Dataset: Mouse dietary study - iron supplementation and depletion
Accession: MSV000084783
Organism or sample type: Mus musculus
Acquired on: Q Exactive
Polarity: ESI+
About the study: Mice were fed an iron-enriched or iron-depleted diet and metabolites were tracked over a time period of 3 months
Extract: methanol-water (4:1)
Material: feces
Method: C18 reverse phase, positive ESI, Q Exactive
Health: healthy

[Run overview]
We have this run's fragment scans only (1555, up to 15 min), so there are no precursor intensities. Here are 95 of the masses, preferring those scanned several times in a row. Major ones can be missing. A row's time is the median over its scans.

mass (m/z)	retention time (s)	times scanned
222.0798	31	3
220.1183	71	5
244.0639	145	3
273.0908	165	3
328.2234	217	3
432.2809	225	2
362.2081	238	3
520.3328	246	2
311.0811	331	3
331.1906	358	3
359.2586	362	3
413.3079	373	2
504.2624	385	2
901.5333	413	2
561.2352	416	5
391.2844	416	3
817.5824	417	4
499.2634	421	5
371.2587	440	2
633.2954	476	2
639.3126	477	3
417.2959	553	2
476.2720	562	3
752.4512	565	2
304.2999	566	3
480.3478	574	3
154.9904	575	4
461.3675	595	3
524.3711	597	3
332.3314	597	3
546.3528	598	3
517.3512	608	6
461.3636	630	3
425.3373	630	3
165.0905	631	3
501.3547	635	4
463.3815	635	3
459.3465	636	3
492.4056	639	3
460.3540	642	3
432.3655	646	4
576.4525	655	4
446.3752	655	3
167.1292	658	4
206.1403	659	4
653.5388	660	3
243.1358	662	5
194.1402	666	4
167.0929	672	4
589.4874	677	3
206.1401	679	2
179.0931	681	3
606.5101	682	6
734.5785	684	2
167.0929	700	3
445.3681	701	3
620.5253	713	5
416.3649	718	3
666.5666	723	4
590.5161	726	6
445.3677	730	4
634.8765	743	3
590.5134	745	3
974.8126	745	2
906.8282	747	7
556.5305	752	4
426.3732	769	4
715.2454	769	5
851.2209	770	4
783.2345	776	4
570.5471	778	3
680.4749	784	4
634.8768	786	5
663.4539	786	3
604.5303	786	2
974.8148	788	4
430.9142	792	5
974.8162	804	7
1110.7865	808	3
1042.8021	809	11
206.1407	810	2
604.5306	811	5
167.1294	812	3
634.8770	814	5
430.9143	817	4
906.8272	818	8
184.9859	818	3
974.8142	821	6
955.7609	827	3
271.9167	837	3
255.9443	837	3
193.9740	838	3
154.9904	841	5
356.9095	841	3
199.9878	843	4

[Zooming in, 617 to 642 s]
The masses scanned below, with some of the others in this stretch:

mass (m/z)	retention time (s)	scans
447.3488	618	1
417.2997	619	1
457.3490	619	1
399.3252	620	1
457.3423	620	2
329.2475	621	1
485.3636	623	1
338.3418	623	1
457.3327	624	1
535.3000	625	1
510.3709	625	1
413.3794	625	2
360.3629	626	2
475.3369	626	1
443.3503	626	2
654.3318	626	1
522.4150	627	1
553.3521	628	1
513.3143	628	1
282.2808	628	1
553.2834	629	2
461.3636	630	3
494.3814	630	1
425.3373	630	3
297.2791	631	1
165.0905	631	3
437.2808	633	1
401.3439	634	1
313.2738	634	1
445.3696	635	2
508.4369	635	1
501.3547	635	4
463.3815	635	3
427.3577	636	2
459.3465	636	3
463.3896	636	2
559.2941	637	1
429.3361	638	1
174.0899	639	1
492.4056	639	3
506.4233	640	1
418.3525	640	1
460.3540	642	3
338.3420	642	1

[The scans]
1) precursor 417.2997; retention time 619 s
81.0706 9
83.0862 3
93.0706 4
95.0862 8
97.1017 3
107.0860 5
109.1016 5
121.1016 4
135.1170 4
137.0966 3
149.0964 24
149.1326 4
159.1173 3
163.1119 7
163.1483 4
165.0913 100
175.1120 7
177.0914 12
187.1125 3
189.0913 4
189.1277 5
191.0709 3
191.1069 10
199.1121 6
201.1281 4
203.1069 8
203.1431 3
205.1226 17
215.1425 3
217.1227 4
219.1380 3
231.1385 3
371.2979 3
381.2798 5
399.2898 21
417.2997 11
Ion formula C26H41O4+; adduct and structure open. (p = 1.00).
Annotated peaks:
  m/z 81.0706 C6H9+
  m/z 93.0706 C7H9+
  m/z 95.0862 C7H11+
  m/z 107.0860 C8H11+
  m/z 109.1016 C8H13+
  m/z 121.1016 C9H13+
  m/z 135.1170 C10H15+
  m/z 149.0964 C10H13O+
  m/z 163.1119 C11H15O+
  m/z 165.0913 C10H13O2+
  m/z 175.1120 C12H15O+
  m/z 177.0914 C11H13O2+
  m/z 189.1277 C13H17O+
  m/z 191.1069 C12H15O2+
  m/z 199.1121 C14H15O+
  m/z 203.1069 C13H15O2+
  m/z 205.1226 C13H17O2+
  m/z 381.2798 C26H37O2+ (loss of 2 H2O)
  m/z 399.2898 C26H39O3+ (loss of H2O)
  m/z 417.2997 C26H41O4+ (precursor)

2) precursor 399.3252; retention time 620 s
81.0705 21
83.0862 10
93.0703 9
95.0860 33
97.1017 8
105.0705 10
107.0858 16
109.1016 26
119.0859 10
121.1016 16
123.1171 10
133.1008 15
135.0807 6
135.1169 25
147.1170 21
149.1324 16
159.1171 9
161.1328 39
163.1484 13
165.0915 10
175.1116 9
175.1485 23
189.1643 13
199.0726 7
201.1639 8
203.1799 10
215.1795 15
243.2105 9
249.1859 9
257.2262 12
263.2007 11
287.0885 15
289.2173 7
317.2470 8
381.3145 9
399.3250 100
C27H43O2+; most likely C27H46O4 as [M+H-2H2O]+. No structure assigned. (p = 0.74).
Annotated peaks:
  m/z 81.0705 C6H9+
  m/z 83.0862 C6H11+
  m/z 93.0703 C7H9+
  m/z 95.0860 C7H11+
  m/z 97.1017 C7H13+
  m/z 105.0705 C8H9+
  m/z 107.0858 C8H11+
  m/z 109.1016 C8H13+
  m/z 119.0859 C9H11+
  m/z 121.1016 C9H13+
  m/z 123.1171 C9H15+
  m/z 133.1008 C10H13+
  m/z 135.0807 C9H11O+
  m/z 135.1169 C10H15+
  m/z 147.1170 C11H15+
  m/z 149.1324 C11H17+
  m/z 159.1171 C12H15+
  m/z 161.1328 C12H17+
  m/z 163.1484 C12H19+
  m/z 165.0915 C10H13O2+
  m/z 175.1116 C12H15O+
  m/z 175.1485 C13H19+
  m/z 189.1643 C14H21+
  m/z 201.1639 C15H21+
  m/z 203.1799 C15H23+
  m/z 215.1795 C16H23+
  m/z 243.2105 C18H27+
  m/z 249.1859 C16H25O2+
  m/z 257.2262 C19H29+
  m/z 263.2007 C17H27O2+
  m/z 289.2173 C19H29O2+
  m/z 317.2470 C21H33O2+ (loss of C6H10)
  m/z 399.3250 C27H43O2+ (precursor)
Ranked candidates:
  3beta,7beta-Dihydroxy-5beta-cholestan-26-oic acid, CC(CCCC(C)C1CCC2C3C(O)CC4CC(O)CCC4(C)C3CCC12C)C(=O)O as [M+H-2H2O]+ 11%
  3-hydroxy-5-cholestenoic acid, CC(CCCC(C)C1CCC2C3CC=C4CC(O)CCC4(C)C3CCC12C)C(=O)O as [M+H-H2O]+ 11%
  none of these 78%

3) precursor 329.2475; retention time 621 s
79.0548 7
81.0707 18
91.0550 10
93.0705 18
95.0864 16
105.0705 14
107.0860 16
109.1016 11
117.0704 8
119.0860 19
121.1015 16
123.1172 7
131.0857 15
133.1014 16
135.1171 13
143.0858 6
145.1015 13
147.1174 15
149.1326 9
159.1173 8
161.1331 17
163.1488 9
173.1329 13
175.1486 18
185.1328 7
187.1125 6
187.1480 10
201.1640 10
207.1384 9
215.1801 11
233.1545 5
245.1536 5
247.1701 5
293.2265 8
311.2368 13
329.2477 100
Ion formula C22H33O2+; adduct and structure open. (p = 1.00).
Annotated peaks:
  m/z 79.0548 C6H7+
  m/z 81.0707 C6H9+
  m/z 91.0550 C7H7+
  m/z 93.0705 C7H9+
  m/z 95.0864 C7H11+
  m/z 105.0705 C8H9+
  m/z 107.0860 C8H11+
  m/z 109.1016 C8H13+
  m/z 117.0704 C9H9+
  m/z 119.0860 C9H11+
  m/z 121.1015 C9H13+
  m/z 123.1172 C9H15+
  m/z 131.0857 C10H11+
  m/z 133.1014 C10H13+
  m/z 135.1171 C10H15+
  m/z 143.0858 C11H11+
  m/z 145.1015 C11H13+
  m/z 147.1174 C11H15+
  m/z 149.1326 C11H17+
  m/z 159.1173 C12H15+
  m/z 161.1331 C12H17+
  m/z 163.1488 C12H19+
  m/z 173.1329 C13H17+
  m/z 175.1486 C13H19+
  m/z 185.1328 C14H17+
  m/z 187.1125 C13H15O+
  m/z 187.1480 C14H19+
  m/z 201.1640 C15H21+
  m/z 207.1384 C13H19O2+
  m/z 215.1801 C16H23+
  m/z 233.1545 C15H21O2+ (loss of C7H12)
  m/z 245.1536 C16H21O2+ (loss of C6H12)
  m/z 247.1701 C16H23O2+ (loss of C6H10)
  m/z 293.2265 C22H29+ (loss of 2 H2O)
  m/z 311.2368 C22H31O+ (loss of H2O)
  m/z 329.2477 C22H33O2+ (precursor)

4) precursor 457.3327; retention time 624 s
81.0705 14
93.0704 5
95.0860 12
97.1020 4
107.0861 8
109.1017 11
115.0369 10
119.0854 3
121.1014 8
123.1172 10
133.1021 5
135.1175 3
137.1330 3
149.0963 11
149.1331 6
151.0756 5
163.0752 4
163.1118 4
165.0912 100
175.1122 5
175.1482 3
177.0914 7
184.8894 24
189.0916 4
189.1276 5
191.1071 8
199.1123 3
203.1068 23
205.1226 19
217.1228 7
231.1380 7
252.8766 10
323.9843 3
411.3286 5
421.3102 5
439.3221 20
Ion formula C29H45O4+; adduct and structure open. (p = 1.00). Likely class: Prenol lipids.
Annotated peaks:
  m/z 81.0705 C6H9+
  m/z 93.0704 C7H9+
  m/z 95.0860 C7H11+
  m/z 107.0861 C8H11+
  m/z 109.1017 C8H13+
  m/z 121.1014 C9H13+
  m/z 123.1172 C9H15+
  m/z 133.1021 C10H13+
  m/z 149.0963 C10H13O+
  m/z 149.1331 C11H17+
  m/z 151.0756 C9H11O2+
  m/z 163.0752 C10H11O2+
  m/z 163.1118 C11H15O+
  m/z 165.0912 C10H13O2+
  m/z 175.1122 C12H15O+
  m/z 177.0914 C11H13O2+
  m/z 189.0916 C12H13O2+
  m/z 189.1276 C13H17O+
  m/z 191.1071 C12H15O2+
  m/z 203.1068 C13H15O2+
  m/z 205.1226 C13H17O2+
  m/z 217.1228 C14H17O2+
  m/z 231.1380 C15H19O2+
  m/z 411.3286 C28H43O2+ (loss of CH2O2)
  m/z 421.3102 C29H41O2+ (loss of 2 H2O)
  m/z 439.3221 C29H43O3+ (loss of H2O)

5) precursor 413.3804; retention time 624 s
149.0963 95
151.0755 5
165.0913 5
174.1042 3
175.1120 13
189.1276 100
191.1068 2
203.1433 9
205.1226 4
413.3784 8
alpha-Tocopherol, Cc1c(C)c2c(c(C)c1O)CCC(C)(CCCC(C)CCCC(C)CCCC(C)C)O2 or a close isomer (C29H50O2, [M+H-H2O]+). (p = 0.92).
Annotated peaks:
  m/z 149.0963 C10H13O+
  m/z 175.1120 C12H15O+
  m/z 189.1276 C13H17O+
  m/z 203.1433 C14H19O+
  m/z 413.3784 C29H49O+ (precursor)

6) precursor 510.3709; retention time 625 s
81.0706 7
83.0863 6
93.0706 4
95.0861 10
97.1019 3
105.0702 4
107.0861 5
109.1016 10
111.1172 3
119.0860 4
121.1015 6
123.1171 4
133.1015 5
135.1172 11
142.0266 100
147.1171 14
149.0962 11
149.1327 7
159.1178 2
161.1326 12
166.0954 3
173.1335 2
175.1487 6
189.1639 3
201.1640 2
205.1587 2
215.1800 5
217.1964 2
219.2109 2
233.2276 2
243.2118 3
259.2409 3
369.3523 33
Level 2: C29H52NO4P | [M+H]+ | CC(C)CCCC(C)C1CCC2C3CC=C4CC(OP(=O)(O)OCCN)CCC4(C)C3CCC12C.
Annotated peaks:
  m/z 81.0706 C6H9+
  m/z 83.0863 C6H11+
  m/z 93.0706 C7H9+
  m/z 95.0861 C7H11+
  m/z 97.1019 C7H13+
  m/z 105.0702 C8H9+
  m/z 107.0861 C8H11+
  m/z 109.1016 C8H13+
  m/z 111.1172 C8H15+
  m/z 119.0860 C9H11+
  m/z 121.1015 C9H13+
  m/z 123.1171 C9H15+
  m/z 133.1015 C10H13+
  m/z 135.1172 C10H15+
  m/z 142.0266 C2H9NO4P+
  m/z 147.1171 C11H15+
  m/z 149.1327 C11H17+
  m/z 159.1178 C12H15+
  m/z 161.1326 C12H17+
  m/z 173.1335 C13H17+
  m/z 175.1487 C13H19+
  m/z 189.1639 C14H21+
  m/z 201.1640 C15H21+
  m/z 215.1800 C16H23+
  m/z 217.1964 C16H25+
  m/z 219.2109 C16H27+
  m/z 233.2276 C17H29+
  m/z 243.2118 C18H27+
  m/z 369.3523 C27H45+ from *C1CCC2(C)C(=CCC3C2CCC2(C)C(C(C)CCCC(C)C)CCC32)C1

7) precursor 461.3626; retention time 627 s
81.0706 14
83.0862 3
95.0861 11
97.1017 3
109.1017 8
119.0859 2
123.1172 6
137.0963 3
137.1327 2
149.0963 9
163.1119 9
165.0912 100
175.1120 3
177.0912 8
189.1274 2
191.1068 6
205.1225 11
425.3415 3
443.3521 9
Ion formula C29H49O4+; adduct and structure open. (p = 1.00).
Annotated peaks:
  m/z 81.0706 C6H9+
  m/z 95.0861 C7H11+
  m/z 109.1017 C8H13+
  m/z 123.1172 C9H15+
  m/z 149.0963 C10H13O+
  m/z 163.1119 C11H15O+
  m/z 165.0912 C10H13O2+
  m/z 177.0912 C11H13O2+
  m/z 191.1068 C12H15O2+
  m/z 205.1225 C13H17O2+
  m/z 443.3521 C29H47O3+ (loss of H2O)

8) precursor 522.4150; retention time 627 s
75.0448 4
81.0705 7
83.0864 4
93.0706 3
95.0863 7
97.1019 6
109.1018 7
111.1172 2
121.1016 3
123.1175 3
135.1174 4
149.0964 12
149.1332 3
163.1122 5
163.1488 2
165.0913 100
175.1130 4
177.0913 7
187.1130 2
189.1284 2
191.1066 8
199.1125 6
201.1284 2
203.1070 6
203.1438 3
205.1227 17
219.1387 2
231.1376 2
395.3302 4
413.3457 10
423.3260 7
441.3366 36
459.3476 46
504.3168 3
C31H56NO5+; most likely C31H52O5 as [M+NH4]+. No structure assigned. (p = 0.92). Likely class: Prenol lipids.
Annotated peaks:
  m/z 81.0705 C6H9+
  m/z 83.0864 C6H11+
  m/z 95.0863 C7H11+
  m/z 97.1019 C7H13+
  m/z 109.1018 C8H13+
  m/z 149.0964 C10H13O+
  m/z 163.1122 C11H15O+
  m/z 165.0913 C10H13O2+
  m/z 177.0913 C11H13O2+
  m/z 191.1066 C12H15O2+
  m/z 199.1125 C14H15O+
  m/z 203.1070 C13H15O2+
  m/z 205.1227 C13H17O2+
  m/z 423.3260 C29H43O2+
  m/z 441.3366 C29H45O3+
  m/z 459.3476 C29H47O4+

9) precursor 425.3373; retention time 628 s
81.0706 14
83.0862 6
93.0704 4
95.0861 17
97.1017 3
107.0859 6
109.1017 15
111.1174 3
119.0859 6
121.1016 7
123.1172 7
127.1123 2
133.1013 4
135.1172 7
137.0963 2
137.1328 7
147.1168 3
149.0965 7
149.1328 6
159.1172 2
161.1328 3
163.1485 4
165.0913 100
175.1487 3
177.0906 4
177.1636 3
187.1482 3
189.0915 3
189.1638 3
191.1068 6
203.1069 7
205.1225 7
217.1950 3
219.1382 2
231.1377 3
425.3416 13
Fragments with one fitting formula: 149.1328 C11H17+, 149.0965 C10H13O+, 137.1328 C10H17+, 135.1172 C10H15+, 123.1172 C9H15+, 121.1016 C9H13+, 119.0859 C9H11+, 109.1017 C8H13+, 107.0859 C8H11+, 95.0861 C7H11+, 83.0862 C6H11+, 81.0706 C6H9+.

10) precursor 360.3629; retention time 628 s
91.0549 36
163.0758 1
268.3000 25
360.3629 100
Cetalkonium, CCCCCCCCCCCCCCCC[N+](C)(C)Cc1ccccc1 or a close isomer (C25H46N, [M]+). (p = 0.97). Likely class: Benzene and substituted derivatives.
Annotated peaks:
  m/z 91.0549 C7H7+
  m/z 268.3000 C18H38N+ (loss of C7H8)
  m/z 360.3629 C25H46N+ (precursor)

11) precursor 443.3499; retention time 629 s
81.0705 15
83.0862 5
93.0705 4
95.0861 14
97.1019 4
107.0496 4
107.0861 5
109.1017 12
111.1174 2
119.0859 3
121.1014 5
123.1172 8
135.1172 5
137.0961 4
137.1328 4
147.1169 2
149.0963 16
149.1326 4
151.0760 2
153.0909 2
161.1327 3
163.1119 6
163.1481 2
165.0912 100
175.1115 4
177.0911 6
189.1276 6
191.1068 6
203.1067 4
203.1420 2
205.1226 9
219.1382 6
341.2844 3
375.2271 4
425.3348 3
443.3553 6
Ion formula C29H47O3+; adduct and structure open. (p = 1.00). Likely class: Prenol lipids.
Annotated peaks:
  m/z 81.0705 C6H9+
  m/z 83.0862 C6H11+
  m/z 95.0861 C7H11+
  m/z 107.0496 C7H7O+
  m/z 107.0861 C8H11+
  m/z 109.1017 C8H13+
  m/z 121.1014 C9H13+
  m/z 123.1172 C9H15+
  m/z 135.1172 C10H15+
  m/z 137.1328 C10H17+
  m/z 149.0963 C10H13O+
  m/z 163.1119 C11H15O+
  m/z 165.0912 C10H13O2+
  m/z 177.0911 C11H13O2+
  m/z 189.1276 C13H17O+
  m/z 191.1068 C12H15O2+
  m/z 203.1067 C13H15O2+
  m/z 205.1226 C13H17O2+
  m/z 219.1382 C14H19O2+
  m/z 443.3553 C29H47O3+ (precursor)
Ranked candidates:
  13'-carboxy-alpha-tocopherol, Cc1c(C)c2c(c(C)c1O)CCC(C)(CCCC(C)CCCC(C)CCCC(C)C(=O)O)O2 as [M+H-H2O]+ 9%
  CC(C=O)=CCCC(C)CCCC(C)CCCC1(C)CCc2c(C)c(O)c(C)c(C)c2O1 as [M+H]+ (in silico) 3%
  none of these 88%

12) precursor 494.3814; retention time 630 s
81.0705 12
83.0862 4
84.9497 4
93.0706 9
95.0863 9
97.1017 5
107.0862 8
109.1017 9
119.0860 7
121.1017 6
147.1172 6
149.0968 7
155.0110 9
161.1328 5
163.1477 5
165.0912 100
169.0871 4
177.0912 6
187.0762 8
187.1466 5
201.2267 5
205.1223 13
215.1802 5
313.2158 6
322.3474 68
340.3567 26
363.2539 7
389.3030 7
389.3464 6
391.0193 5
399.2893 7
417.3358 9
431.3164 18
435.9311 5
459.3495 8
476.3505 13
Ion formula probably C29H52NO5+. (p = 0.76).
Annotated peaks:
  m/z 81.0705 C6H9+
  m/z 93.0706 C7H9+
  m/z 95.0863 C7H11+
  m/z 97.1017 C7H13+
  m/z 107.0862 C8H11+
  m/z 109.1017 C8H13+
  m/z 119.0860 C9H11+
  m/z 121.1017 C9H13+
  m/z 147.1172 C11H15+
  m/z 149.0968 C10H13O+
  m/z 161.1328 C12H17+
  m/z 163.1477 C12H19+
  m/z 165.0912 C10H13O2+
  m/z 169.0871 C9H13O3+
  m/z 177.0912 C11H13O2+
  m/z 187.0762 C12H11O2+
  m/z 205.1223 C13H17O2+
  m/z 215.1802 C16H23+
  m/z 322.3474 C22H44N+
  m/z 363.2539 C22H35O4+
  m/z 399.2893 C26H39O3+
  m/z 417.3358 C27H45O3+ (loss of C2H7NO2)
  m/z 431.3164 C27H43O4+
  m/z 459.3495 C29H47O4+ (loss of H2O + NH3)
  m/z 476.3505 C29H48O5+•

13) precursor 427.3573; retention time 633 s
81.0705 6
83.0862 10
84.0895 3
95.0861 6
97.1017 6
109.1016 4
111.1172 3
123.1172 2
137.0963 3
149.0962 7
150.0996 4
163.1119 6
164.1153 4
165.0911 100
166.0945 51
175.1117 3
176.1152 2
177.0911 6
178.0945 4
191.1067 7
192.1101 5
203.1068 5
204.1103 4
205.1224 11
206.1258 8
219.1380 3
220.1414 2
Ion formula C29H47O2+; adduct and structure open. (p = 0.94).
Annotated peaks:
  m/z 81.0705 C6H9+
  m/z 83.0862 C6H11+
  m/z 95.0861 C7H11+
  m/z 97.1017 C7H13+
  m/z 109.1016 C8H13+
  m/z 149.0962 C10H13O+
  m/z 163.1119 C11H15O+
  m/z 165.0911 C10H13O2+
  m/z 177.0911 C11H13O2+
  m/z 191.1067 C12H15O2+
  m/z 203.1068 C13H15O2+
  m/z 205.1224 C13H17O2+

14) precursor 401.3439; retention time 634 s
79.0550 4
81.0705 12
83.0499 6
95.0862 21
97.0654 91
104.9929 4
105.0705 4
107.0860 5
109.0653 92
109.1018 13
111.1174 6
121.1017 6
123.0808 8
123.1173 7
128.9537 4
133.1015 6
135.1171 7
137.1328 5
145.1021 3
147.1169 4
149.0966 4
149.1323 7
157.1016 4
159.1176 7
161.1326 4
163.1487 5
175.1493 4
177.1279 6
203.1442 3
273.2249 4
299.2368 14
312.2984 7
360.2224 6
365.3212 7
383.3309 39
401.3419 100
C27H45O2+; most likely C27H44O2 as [M+H]+. No structure assigned. (p = 0.95).
Annotated peaks:
  m/z 79.0550 C6H7+
  m/z 81.0705 C6H9+
  m/z 83.0499 C5H7O+
  m/z 95.0862 C7H11+
  m/z 97.0654 C6H9O+
  m/z 105.0705 C8H9+
  m/z 107.0860 C8H11+
  m/z 109.0653 C7H9O+
  m/z 109.1018 C8H13+
  m/z 111.1174 C8H15+
  m/z 121.1017 C9H13+
  m/z 123.0808 C8H11O+
  m/z 123.1173 C9H15+
  m/z 133.1015 C10H13+
  m/z 135.1171 C10H15+
  m/z 137.1328 C10H17+
  m/z 147.1169 C11H15+
  m/z 149.0966 C10H13O+
  m/z 149.1323 C11H17+
  m/z 157.1016 C12H13+
  m/z 159.1176 C12H15+
  m/z 161.1326 C12H17+
  m/z 163.1487 C12H19+
  m/z 175.1493 C13H19+
  m/z 177.1279 C12H17O+
  m/z 299.2368 C21H31O+
  m/z 365.3212 C27H41+ (loss of 2 H2O)
  m/z 383.3309 C27H43O+ (loss of H2O)
  m/z 401.3419 C27H45O2+ (precursor)
Ranked candidates for C27H44O2 [M+H]+:
  CC(C)CC(O)CC(C)C1CCC2C3CCC4=CC(=O)CCC4(C)C3CCC12C 23%
  3-oxocholest-4-en-26-ol, CC(CO)CCCC(C)C1CCC2C3CCC4=CC(=O)CCC4(C)C3CCC12C 8%
  CC(CCCC(C)(C)O)C1CCC2C3CC=C4CC(=O)CCC4(C)C3CCC12C 3%
  none of these 66%

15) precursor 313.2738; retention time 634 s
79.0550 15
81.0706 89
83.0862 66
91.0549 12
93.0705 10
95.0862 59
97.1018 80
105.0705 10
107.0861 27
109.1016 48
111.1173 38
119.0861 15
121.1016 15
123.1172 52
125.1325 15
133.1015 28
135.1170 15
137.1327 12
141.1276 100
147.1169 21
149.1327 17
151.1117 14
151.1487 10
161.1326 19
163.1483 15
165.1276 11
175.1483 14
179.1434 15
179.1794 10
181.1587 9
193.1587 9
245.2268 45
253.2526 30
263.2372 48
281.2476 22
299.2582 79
Ion formula C19H37O3+; adduct and structure open. (p = 0.99). Likely class: Fatty Acyls.
Annotated peaks:
  m/z 79.0550 C6H7+
  m/z 81.0706 C6H9+
  m/z 83.0862 C6H11+
  m/z 91.0549 C7H7+
  m/z 93.0705 C7H9+
  m/z 95.0862 C7H11+
  m/z 97.1018 C7H13+
  m/z 105.0705 C8H9+
  m/z 107.0861 C8H11+
  m/z 109.1016 C8H13+
  m/z 111.1173 C8H15+
  m/z 119.0861 C9H11+
  m/z 121.1016 C9H13+
  m/z 123.1172 C9H15+
  m/z 125.1325 C9H17+
  m/z 133.1015 C10H13+
  m/z 135.1170 C10H15+
  m/z 137.1327 C10H17+
  m/z 141.1276 C9H17O+
  m/z 147.1169 C11H15+
  m/z 149.1327 C11H17+
  m/z 151.1117 C10H15O+
  m/z 151.1487 C11H19+
  m/z 161.1326 C12H17+
  m/z 163.1483 C12H19+
  m/z 165.1276 C11H17O+
  m/z 179.1794 C13H23+
  m/z 181.1587 C12H21O+
  m/z 245.2268 C18H29+
  m/z 253.2526 C17H33O+ (loss of C2H4O2)
  m/z 263.2372 C18H31O+
  m/z 281.2476 C18H33O2+ (loss of CH4O)
  m/z 299.2582 C18H35O3+ (loss of CH2)

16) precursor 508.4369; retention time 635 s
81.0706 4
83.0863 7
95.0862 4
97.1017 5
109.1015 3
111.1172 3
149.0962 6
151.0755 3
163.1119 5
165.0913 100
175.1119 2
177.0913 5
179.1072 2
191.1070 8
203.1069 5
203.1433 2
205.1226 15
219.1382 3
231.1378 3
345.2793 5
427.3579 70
Ion formula C31H58NO4+; adduct and structure open. (p = 1.00). Likely class: Prenol lipids.
Annotated peaks:
  m/z 83.0863 C6H11+
  m/z 97.1017 C7H13+
  m/z 149.0962 C10H13O+
  m/z 163.1119 C11H15O+
  m/z 165.0913 C10H13O2+
  m/z 177.0913 C11H13O2+
  m/z 191.1070 C12H15O2+
  m/z 203.1069 C13H15O2+
  m/z 205.1226 C13H17O2+
  m/z 427.3579 C29H47O2+

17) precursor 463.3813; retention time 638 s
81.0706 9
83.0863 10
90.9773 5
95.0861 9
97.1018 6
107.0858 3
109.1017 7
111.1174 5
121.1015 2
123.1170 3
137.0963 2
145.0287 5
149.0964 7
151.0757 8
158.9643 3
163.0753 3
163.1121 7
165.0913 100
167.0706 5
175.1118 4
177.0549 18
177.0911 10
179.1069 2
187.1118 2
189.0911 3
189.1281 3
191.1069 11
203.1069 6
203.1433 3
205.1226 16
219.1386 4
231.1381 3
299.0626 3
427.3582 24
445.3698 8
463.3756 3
C29H51O4+; most likely C29H50O4 as [M+H]+. No structure assigned. (p = 0.95). Likely class: Prenol lipids.
Annotated peaks:
  m/z 81.0706 C6H9+
  m/z 83.0863 C6H11+
  m/z 95.0861 C7H11+
  m/z 97.1018 C7H13+
  m/z 109.1017 C8H13+
  m/z 111.1174 C8H15+
  m/z 145.0287 C9H5O2+
  m/z 149.0964 C10H13O+
  m/z 151.0757 C9H11O2+
  m/z 163.1121 C11H15O+
  m/z 165.0913 C10H13O2+
  m/z 167.0706 C9H11O3+
  m/z 177.0549 C10H9O3+
  m/z 177.0911 C11H13O2+
  m/z 191.1069 C12H15O2+
  m/z 203.1069 C13H15O2+
  m/z 205.1226 C13H17O2+
  m/z 427.3582 C29H47O2+ (loss of 2 H2O)
  m/z 445.3698 C29H49O3+ (loss of H2O)
  m/z 463.3756 C29H51O4+ (precursor)
Ranked candidates for C29H50O4 [M+H]+:
  Cc1c(C)c2c(c(C)c1O)CCC(C)(CCCC(C)CCCC(C)(O)CCCC(C)(C)O)O2 24%
  Cc1c(C)c2c(c(C)c1O)CCC(C)(CCCC(C)CC(O)CC(C)CCCC(C)(C)O)O2 9%
  none of these 67%

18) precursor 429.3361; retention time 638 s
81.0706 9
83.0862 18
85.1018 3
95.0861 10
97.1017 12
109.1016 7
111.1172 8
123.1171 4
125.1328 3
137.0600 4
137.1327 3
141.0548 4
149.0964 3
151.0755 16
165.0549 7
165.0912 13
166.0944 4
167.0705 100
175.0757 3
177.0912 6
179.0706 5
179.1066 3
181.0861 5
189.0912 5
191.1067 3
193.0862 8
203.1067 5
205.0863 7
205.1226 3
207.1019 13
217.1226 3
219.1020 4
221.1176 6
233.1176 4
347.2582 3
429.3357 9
Ion formula C28H45O3+; adduct and structure open. (p = 0.99). Likely class: Prenol lipids.
Annotated peaks:
  m/z 81.0706 C6H9+
  m/z 83.0862 C6H11+
  m/z 95.0861 C7H11+
  m/z 97.1017 C7H13+
  m/z 109.1016 C8H13+
  m/z 111.1172 C8H15+
  m/z 123.1171 C9H15+
  m/z 151.0755 C9H11O2+
  m/z 165.0549 C9H9O3+
  m/z 165.0912 C10H13O2+
  m/z 167.0705 C9H11O3+
  m/z 177.0912 C11H13O2+
  m/z 179.0706 C10H11O3+
  m/z 181.0861 C10H13O3+
  m/z 189.0912 C12H13O2+
  m/z 193.0862 C11H13O3+
  m/z 203.1067 C13H15O2+
  m/z 205.0863 C12H13O3+
  m/z 207.1019 C12H15O3+
  m/z 221.1176 C13H17O3+
  m/z 429.3357 C28H45O3+ (precursor)

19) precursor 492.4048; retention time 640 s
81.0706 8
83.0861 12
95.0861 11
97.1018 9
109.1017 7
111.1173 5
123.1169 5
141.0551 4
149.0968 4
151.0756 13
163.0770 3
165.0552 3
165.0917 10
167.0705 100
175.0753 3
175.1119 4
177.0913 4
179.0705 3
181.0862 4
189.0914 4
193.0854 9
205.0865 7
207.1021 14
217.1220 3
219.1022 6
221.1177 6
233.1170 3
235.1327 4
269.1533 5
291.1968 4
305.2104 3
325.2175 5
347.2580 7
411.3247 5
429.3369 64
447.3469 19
Ion formula probably C30H54NO4+. (p = 0.53).
Annotated peaks:
  m/z 81.0706 C6H9+
  m/z 83.0861 C6H11+
  m/z 95.0861 C7H11+
  m/z 97.1018 C7H13+
  m/z 109.1017 C8H13+
  m/z 111.1173 C8H15+
  m/z 123.1169 C9H15+
  m/z 149.0968 C10H13O+
  m/z 151.0756 C9H11O2+
  m/z 165.0917 C10H13O2+
  m/z 167.0705 C9H11O3+
  m/z 177.0913 C11H13O2+
  m/z 181.0862 C10H13O3+
  m/z 189.0914 C12H13O2+
  m/z 193.0854 C11H13O3+
  m/z 205.0865 C12H13O3+
  m/z 207.1021 C12H15O3+
  m/z 219.1022 C13H15O3+
  m/z 221.1177 C13H17O3+
  m/z 235.1327 C14H19O3+
  m/z 269.1533 C18H21O2+
  m/z 347.2580 C22H35O3+
  m/z 429.3369 C28H45O3+
  m/z 447.3469 C28H47O4+ (loss of C2H7N)

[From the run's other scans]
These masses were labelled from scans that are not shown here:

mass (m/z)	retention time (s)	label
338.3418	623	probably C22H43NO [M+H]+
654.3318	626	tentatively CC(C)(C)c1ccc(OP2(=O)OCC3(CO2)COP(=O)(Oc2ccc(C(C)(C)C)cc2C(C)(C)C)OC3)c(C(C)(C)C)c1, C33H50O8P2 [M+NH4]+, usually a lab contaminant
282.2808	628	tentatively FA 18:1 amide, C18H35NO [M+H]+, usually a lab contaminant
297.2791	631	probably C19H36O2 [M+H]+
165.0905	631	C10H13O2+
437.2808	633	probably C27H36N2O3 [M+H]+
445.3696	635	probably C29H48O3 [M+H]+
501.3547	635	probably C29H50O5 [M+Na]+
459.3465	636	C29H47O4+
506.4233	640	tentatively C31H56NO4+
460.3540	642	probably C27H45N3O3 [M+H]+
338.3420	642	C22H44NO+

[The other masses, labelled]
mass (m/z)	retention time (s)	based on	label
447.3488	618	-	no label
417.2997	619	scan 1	C26H41O4+
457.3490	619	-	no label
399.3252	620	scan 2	probably C27H46O4 [M+H-2H2O]+
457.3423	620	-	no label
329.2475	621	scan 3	C22H33O2+
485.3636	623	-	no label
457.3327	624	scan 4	C29H45O4+
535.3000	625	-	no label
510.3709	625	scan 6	putatively CC(C)CCCC(C)C1CCC2C3CC=C4CC(OP(=O)(O)OCCN)CCC4(C)C3CCC12C, C29H52NO4P [M+H]+
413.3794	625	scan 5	alpha-Tocopherol or an isomer, C29H50O2 [M+H-H2O]+
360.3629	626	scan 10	Cetalkonium or an isomer, C25H46N [M]+, usually a lab contaminant
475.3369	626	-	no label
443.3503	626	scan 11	C29H47O3+
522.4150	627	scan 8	probably C31H52O5 [M+NH4]+
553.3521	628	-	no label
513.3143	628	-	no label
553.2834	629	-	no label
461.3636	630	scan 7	C29H49O4+
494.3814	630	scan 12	tentatively C29H52NO5+
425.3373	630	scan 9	no label
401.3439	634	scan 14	probably C27H44O2 [M+H]+
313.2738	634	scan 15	C19H37O3+
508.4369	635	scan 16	C31H58NO4+
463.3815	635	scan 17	probably C29H50O4 [M+H]+
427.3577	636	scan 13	C29H47O2+
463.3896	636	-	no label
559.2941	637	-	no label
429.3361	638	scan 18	C28H45O3+
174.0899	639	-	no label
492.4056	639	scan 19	tentatively C30H54NO4+
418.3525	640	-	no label